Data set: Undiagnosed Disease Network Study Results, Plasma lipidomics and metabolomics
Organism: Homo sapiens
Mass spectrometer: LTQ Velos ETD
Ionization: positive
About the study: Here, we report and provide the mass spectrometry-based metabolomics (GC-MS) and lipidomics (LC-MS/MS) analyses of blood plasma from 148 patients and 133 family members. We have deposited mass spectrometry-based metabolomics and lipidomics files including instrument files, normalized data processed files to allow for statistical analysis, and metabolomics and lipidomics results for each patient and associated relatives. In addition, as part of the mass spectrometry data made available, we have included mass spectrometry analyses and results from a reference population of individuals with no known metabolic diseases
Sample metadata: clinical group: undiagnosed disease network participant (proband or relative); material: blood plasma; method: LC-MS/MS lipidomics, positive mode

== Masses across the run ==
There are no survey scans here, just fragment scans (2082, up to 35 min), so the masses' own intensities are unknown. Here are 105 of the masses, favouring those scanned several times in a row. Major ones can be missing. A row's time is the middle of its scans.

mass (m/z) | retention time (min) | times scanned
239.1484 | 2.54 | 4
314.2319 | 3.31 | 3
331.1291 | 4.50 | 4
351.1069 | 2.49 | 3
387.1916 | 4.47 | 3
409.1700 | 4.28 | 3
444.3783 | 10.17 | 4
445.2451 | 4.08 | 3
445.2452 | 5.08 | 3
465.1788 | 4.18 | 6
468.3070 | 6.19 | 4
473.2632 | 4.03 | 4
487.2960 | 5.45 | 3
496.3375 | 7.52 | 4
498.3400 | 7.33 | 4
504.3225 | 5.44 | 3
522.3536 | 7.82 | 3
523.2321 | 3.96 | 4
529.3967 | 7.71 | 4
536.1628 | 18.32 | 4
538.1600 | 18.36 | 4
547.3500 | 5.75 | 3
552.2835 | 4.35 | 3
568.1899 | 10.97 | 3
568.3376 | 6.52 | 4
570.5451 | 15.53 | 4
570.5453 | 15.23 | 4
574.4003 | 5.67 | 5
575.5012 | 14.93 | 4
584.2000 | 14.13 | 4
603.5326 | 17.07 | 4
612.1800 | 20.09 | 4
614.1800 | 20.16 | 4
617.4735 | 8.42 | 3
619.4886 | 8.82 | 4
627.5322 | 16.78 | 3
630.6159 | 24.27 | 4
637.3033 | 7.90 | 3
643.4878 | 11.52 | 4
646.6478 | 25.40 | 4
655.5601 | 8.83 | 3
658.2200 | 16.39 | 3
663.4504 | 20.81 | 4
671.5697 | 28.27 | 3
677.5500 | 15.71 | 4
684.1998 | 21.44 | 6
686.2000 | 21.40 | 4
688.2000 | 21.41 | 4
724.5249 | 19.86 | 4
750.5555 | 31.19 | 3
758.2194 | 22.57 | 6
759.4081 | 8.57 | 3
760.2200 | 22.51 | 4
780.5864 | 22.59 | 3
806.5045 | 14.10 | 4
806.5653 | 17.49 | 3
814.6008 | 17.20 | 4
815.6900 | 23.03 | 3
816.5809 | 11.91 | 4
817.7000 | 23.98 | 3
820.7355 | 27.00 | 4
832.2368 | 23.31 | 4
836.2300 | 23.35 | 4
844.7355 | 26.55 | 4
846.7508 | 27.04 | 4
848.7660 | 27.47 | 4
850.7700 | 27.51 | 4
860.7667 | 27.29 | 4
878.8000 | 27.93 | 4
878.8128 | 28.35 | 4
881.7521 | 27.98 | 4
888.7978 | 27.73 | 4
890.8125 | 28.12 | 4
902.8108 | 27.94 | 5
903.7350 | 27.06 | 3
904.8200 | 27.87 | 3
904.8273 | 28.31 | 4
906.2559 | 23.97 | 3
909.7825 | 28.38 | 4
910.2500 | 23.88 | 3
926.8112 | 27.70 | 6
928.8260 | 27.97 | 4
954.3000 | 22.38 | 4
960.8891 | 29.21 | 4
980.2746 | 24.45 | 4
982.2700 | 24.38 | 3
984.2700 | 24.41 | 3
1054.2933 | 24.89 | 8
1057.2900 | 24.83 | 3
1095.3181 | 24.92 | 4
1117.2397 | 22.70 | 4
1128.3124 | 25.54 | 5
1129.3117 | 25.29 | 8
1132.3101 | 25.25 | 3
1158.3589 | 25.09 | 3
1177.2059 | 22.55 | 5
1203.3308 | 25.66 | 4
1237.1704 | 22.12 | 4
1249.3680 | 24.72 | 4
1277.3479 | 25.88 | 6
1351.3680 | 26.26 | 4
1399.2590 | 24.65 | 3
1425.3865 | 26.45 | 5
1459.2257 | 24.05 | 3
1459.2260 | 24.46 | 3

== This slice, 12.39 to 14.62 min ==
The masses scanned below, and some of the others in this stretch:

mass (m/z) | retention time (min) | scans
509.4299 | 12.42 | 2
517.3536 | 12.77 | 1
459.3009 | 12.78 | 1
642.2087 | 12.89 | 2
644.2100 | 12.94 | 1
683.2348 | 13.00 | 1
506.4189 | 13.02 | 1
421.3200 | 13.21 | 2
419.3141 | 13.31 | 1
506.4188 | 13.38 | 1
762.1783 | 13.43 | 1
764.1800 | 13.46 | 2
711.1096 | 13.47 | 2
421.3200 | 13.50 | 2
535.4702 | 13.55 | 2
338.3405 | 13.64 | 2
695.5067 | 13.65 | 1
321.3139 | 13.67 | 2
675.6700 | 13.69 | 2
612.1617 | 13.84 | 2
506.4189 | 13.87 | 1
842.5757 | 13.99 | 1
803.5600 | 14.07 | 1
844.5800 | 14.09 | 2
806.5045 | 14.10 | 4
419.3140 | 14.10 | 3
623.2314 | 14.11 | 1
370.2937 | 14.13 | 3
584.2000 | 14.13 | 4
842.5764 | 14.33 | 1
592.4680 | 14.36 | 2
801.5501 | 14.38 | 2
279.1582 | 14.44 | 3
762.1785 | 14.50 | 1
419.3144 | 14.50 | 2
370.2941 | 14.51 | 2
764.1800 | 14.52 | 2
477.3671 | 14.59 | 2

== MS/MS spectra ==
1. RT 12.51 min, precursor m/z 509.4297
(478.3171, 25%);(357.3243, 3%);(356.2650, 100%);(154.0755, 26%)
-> Formula candidates: C30H57N2O4+, score 0.10.

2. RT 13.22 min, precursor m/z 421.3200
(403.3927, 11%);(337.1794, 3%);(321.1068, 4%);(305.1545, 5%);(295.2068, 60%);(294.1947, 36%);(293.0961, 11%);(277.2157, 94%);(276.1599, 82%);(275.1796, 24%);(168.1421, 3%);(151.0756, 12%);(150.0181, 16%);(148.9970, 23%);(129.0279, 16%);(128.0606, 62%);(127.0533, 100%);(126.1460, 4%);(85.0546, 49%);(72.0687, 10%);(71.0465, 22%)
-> Low-mass fragments fit 151.0756 C9H11O2+, 127.0533 C10H7+.

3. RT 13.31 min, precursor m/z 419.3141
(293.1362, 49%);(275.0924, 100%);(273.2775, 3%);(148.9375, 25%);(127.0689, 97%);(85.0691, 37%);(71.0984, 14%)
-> The ion is C26H43O4+. A better scan would help confirm this. Some main peaks are unassigned, so the spectrum may be mixed.

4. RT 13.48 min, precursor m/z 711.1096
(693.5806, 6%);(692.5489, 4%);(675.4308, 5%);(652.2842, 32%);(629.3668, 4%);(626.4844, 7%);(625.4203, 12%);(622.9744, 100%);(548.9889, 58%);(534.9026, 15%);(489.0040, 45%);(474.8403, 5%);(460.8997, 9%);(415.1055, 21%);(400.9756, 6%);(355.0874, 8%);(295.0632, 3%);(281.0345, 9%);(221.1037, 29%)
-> Likely siloxane background ion. A better scan would help confirm this.

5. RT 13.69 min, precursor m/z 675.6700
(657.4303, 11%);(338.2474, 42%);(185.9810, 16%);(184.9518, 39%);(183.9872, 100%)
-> Ion formula probably C44H87N2O2+. A better scan would help confirm this. Some main peaks are unassigned, so the spectrum may be mixed.

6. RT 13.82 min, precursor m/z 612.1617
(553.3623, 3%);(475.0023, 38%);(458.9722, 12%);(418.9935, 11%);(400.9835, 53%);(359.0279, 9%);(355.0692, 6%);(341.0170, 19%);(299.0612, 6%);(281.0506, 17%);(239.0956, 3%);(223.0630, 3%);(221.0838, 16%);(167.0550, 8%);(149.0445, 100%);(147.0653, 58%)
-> Likely siloxane background ion.

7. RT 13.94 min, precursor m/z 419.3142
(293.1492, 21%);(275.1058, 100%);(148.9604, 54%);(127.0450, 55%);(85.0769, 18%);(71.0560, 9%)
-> The ion is C26H43O4+. A better scan would help confirm this. Some main peaks are unassigned, so the spectrum may be mixed.

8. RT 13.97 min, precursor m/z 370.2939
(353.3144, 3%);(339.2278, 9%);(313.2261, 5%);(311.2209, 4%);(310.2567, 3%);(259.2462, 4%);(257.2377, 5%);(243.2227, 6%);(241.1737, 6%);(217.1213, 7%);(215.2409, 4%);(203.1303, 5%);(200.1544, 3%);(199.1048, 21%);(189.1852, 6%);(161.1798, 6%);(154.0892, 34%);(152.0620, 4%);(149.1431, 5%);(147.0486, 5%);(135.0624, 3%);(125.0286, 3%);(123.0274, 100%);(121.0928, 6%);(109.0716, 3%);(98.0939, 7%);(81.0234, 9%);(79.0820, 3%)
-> Ion formula probably C21H40NO4+. A better scan would help confirm this. Some main peaks are unassigned, so the spectrum may be mixed.

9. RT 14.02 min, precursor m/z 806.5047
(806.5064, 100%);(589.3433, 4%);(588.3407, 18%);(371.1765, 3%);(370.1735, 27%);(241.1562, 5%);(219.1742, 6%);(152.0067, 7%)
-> [M+Na]+ of C48H69N3O6; a weak lead is CC(C)Cc1cc(Cn2c(=O)n(Cc3cc(CC(C)C)c(O)c(C(C)(C)C)c3)c(=O)n(Cc3cc(CC(C)C)c(O)c(C(C)(C)C)c3)c2=O)cc(C(C)(C)C)c1O or something close to it. Likely class: Benzene and substituted derivatives.
Annotated peaks:
- 806.5064 C48H69N3NaO6+ precursor
- 241.1562 C15H22NaO+
- 219.1742 C15H23O+
- 152.0067 C3H3N3NaO3+

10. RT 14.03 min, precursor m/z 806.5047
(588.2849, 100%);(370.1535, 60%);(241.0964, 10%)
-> Ion C48H69N3NaO6+, likely [M+Na]+ of C48H69N3O6; structure open. A better scan would help confirm this.
Annotated peaks:
- 241.0964 C14H13N2O2+

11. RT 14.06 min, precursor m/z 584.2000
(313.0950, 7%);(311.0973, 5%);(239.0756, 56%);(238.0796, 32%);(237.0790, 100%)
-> Formula candidates: C27H35N3NaO8S+, score 0.12.

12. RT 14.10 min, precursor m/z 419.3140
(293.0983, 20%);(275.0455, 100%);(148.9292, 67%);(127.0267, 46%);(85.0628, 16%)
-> The ion is C26H43O4+. A better scan would help confirm this. Some main peaks are unassigned, so the spectrum may be mixed.

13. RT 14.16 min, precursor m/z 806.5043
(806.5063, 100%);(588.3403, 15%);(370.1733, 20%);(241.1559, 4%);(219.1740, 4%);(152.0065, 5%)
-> [M+Na]+ of C48H69N3O6; a weak lead is CC(C)Cc1cc(Cn2c(=O)n(Cc3cc(CC(C)C)c(O)c(C(C)(C)C)c3)c(=O)n(Cc3cc(CC(C)C)c(O)c(C(C)(C)C)c3)c2=O)cc(C(C)(C)C)c1O or something close to it.
Annotated peaks:
- 806.5063 C48H69N3NaO6+ precursor
- 370.1733 C18H25N3NaO4+
- 241.1559 C15H22NaO+
- 219.1740 C15H23O+
- 152.0065 C3H3N3NaO3+

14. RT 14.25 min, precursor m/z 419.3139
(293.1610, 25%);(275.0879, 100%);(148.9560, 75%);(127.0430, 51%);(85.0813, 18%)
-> Ion formula probably C26H43O4+. A better scan would help confirm this. Some main peaks are unassigned, so the spectrum may be mixed.

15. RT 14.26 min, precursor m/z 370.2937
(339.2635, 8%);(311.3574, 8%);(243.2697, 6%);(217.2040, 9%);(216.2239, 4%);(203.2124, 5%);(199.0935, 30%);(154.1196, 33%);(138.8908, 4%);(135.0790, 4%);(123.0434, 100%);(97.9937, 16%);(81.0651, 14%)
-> Ion formula probably C21H40NO4+.
Annotated peaks:
- 123.0434 C7H7O2+

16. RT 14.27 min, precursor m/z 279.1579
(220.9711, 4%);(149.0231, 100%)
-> Ion C16H23O4+, likely [M+H]+ of C16H22O4; structure open.
Structure candidates for C16H22O4 [M+H]+, most likely first:
- Dibutyl phthalate, CCCCOC(=O)c1ccccc1C(=O)OCCCC: 0.27
- Diisobutyl phthalate, CC(C)COC(=O)c1ccccc1C(=O)OCC(C)C: 0.08
- Octyl hydrogen phthalate, CCCCCCCCOC(=O)c1ccccc1C(=O)O: 0.07
- other: 0.58
Annotated peaks:
- 149.0231 C8H5O3+

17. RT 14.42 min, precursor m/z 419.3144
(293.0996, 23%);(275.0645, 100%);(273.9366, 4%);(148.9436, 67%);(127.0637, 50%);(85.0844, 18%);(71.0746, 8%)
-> Ion formula probably C26H43O4+. A better scan would help confirm this. Some main peaks are unassigned, so the spectrum may be mixed.

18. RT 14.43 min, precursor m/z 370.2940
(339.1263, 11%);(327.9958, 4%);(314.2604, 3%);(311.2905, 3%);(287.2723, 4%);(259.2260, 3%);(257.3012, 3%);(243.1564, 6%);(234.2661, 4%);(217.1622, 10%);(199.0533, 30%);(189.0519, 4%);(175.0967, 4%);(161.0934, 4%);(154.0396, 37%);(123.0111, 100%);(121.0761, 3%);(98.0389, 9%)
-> Ion formula probably C21H40NO4+. A better scan would help confirm this. Some main peaks are unassigned, so the spectrum may be mixed.

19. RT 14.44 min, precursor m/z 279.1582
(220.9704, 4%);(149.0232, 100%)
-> [M+H]+ of C16H22O4; a weak lead is Dibutyl phthalate, CCCCOC(=O)c1ccccc1C(=O)OCCCC or something close to it.
Structure candidates for C16H22O4 [M+H]+, most likely first:
- Dibutyl phthalate, CCCCOC(=O)c1ccccc1C(=O)OCCCC: 0.48
- Octyl hydrogen phthalate, CCCCCCCCOC(=O)c1ccccc1C(=O)O: 0.06
- Diisobutyl phthalate, CC(C)COC(=O)c1ccccc1C(=O)OCC(C)C: 0.06
- Butyl isobutyl phthalate, CCCCOC(=O)c1ccccc1C(=O)OCC(C)C: 0.03
- other: 0.37
Annotated peaks:
- 149.0232 C8H5O3+

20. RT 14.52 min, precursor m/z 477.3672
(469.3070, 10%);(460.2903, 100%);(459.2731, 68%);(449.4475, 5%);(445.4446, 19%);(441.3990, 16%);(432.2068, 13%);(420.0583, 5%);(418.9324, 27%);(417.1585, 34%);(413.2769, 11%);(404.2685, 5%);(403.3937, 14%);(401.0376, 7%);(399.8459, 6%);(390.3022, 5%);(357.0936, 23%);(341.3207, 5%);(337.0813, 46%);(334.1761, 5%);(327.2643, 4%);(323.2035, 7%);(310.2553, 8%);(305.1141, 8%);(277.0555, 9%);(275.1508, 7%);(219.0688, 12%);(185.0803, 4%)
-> Ion formula probably C28H49N2O4+. A better scan would help confirm this. Some main peaks are unassigned, so the spectrum may be mixed.

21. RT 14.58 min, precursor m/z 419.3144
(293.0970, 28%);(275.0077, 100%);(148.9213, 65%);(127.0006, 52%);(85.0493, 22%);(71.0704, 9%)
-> The ion is C26H43O4+. A better scan would help confirm this. Some main peaks are unassigned, so the spectrum may be mixed.

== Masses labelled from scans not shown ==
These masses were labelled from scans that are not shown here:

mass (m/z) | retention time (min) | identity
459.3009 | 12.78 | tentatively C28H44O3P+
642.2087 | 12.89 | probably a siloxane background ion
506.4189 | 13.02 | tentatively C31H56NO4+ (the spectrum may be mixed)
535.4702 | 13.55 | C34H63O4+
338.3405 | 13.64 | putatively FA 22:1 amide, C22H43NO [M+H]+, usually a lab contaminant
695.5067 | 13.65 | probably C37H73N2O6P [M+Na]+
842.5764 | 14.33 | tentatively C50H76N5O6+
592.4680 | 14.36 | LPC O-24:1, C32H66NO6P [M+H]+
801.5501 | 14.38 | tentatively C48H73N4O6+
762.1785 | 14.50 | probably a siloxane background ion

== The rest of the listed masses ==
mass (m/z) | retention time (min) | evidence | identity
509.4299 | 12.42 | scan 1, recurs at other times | unknown (perhaps background, or a peak's tail)
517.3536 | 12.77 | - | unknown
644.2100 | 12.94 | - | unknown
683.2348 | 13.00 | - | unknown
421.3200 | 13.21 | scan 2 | unknown
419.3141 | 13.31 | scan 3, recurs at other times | probably C26H43O4+ (the spectrum may be mixed) (perhaps background, or a peak's tail)
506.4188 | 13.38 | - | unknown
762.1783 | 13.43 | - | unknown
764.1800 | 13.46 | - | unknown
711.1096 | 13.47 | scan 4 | probably a siloxane background ion
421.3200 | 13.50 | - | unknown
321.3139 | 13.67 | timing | probably [M+H-NH3]+ of the molecule that gives 338.3405 (putatively FA 22:1 amide), usually a lab contaminant
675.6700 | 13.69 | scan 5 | tentatively C44H87N2O2+ (the spectrum may be mixed)
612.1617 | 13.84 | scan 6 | probably a siloxane background ion
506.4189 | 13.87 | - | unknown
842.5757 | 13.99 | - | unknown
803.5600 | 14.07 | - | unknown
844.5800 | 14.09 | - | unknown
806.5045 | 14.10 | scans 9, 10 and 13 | tentatively CC(C)Cc1cc(Cn2c(=O)n(Cc3cc(CC(C)C)c(O)c(C(C)(C)C)c3)c(=O)n(Cc3cc(CC(C)C)c(O)c(C(C)(C)C)c3)c2=O)cc(C(C)(C)C)c1O or an isomer, C48H69N3O6 [M+Na]+, usually a lab contaminant
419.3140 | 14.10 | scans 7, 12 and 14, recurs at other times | probably C26H43O4+ (the spectrum may be mixed) (perhaps background, or a peak's tail)
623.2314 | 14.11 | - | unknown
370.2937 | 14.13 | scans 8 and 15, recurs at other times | tentatively C21H40NO4+ (the spectrum may be mixed) (perhaps background, or a peak's tail)
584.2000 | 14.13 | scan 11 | unknown
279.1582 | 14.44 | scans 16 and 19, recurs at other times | tentatively Dibutyl phthalate or an isomer, C16H22O4 [M+H]+, usually a lab contaminant (perhaps background, or a peak's tail)
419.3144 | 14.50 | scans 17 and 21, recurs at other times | tentatively C26H43O4+ (the spectrum may be mixed) (perhaps background, or a peak's tail)
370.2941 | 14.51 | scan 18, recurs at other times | tentatively C21H40NO4+ (the spectrum may be mixed) (perhaps background, or a peak's tail)
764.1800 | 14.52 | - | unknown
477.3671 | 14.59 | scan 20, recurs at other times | tentatively C28H49N2O4+ (the spectrum may be mixed) (perhaps background, or a peak's tail)

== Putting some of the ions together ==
- At 13.64 min, 2 masses probably come from one molecule, putatively FA 22:1 amide (C22H43NO), usually a lab contaminant: 338.3405 [M+H]+ and 321.3139 [M+H-NH3]+.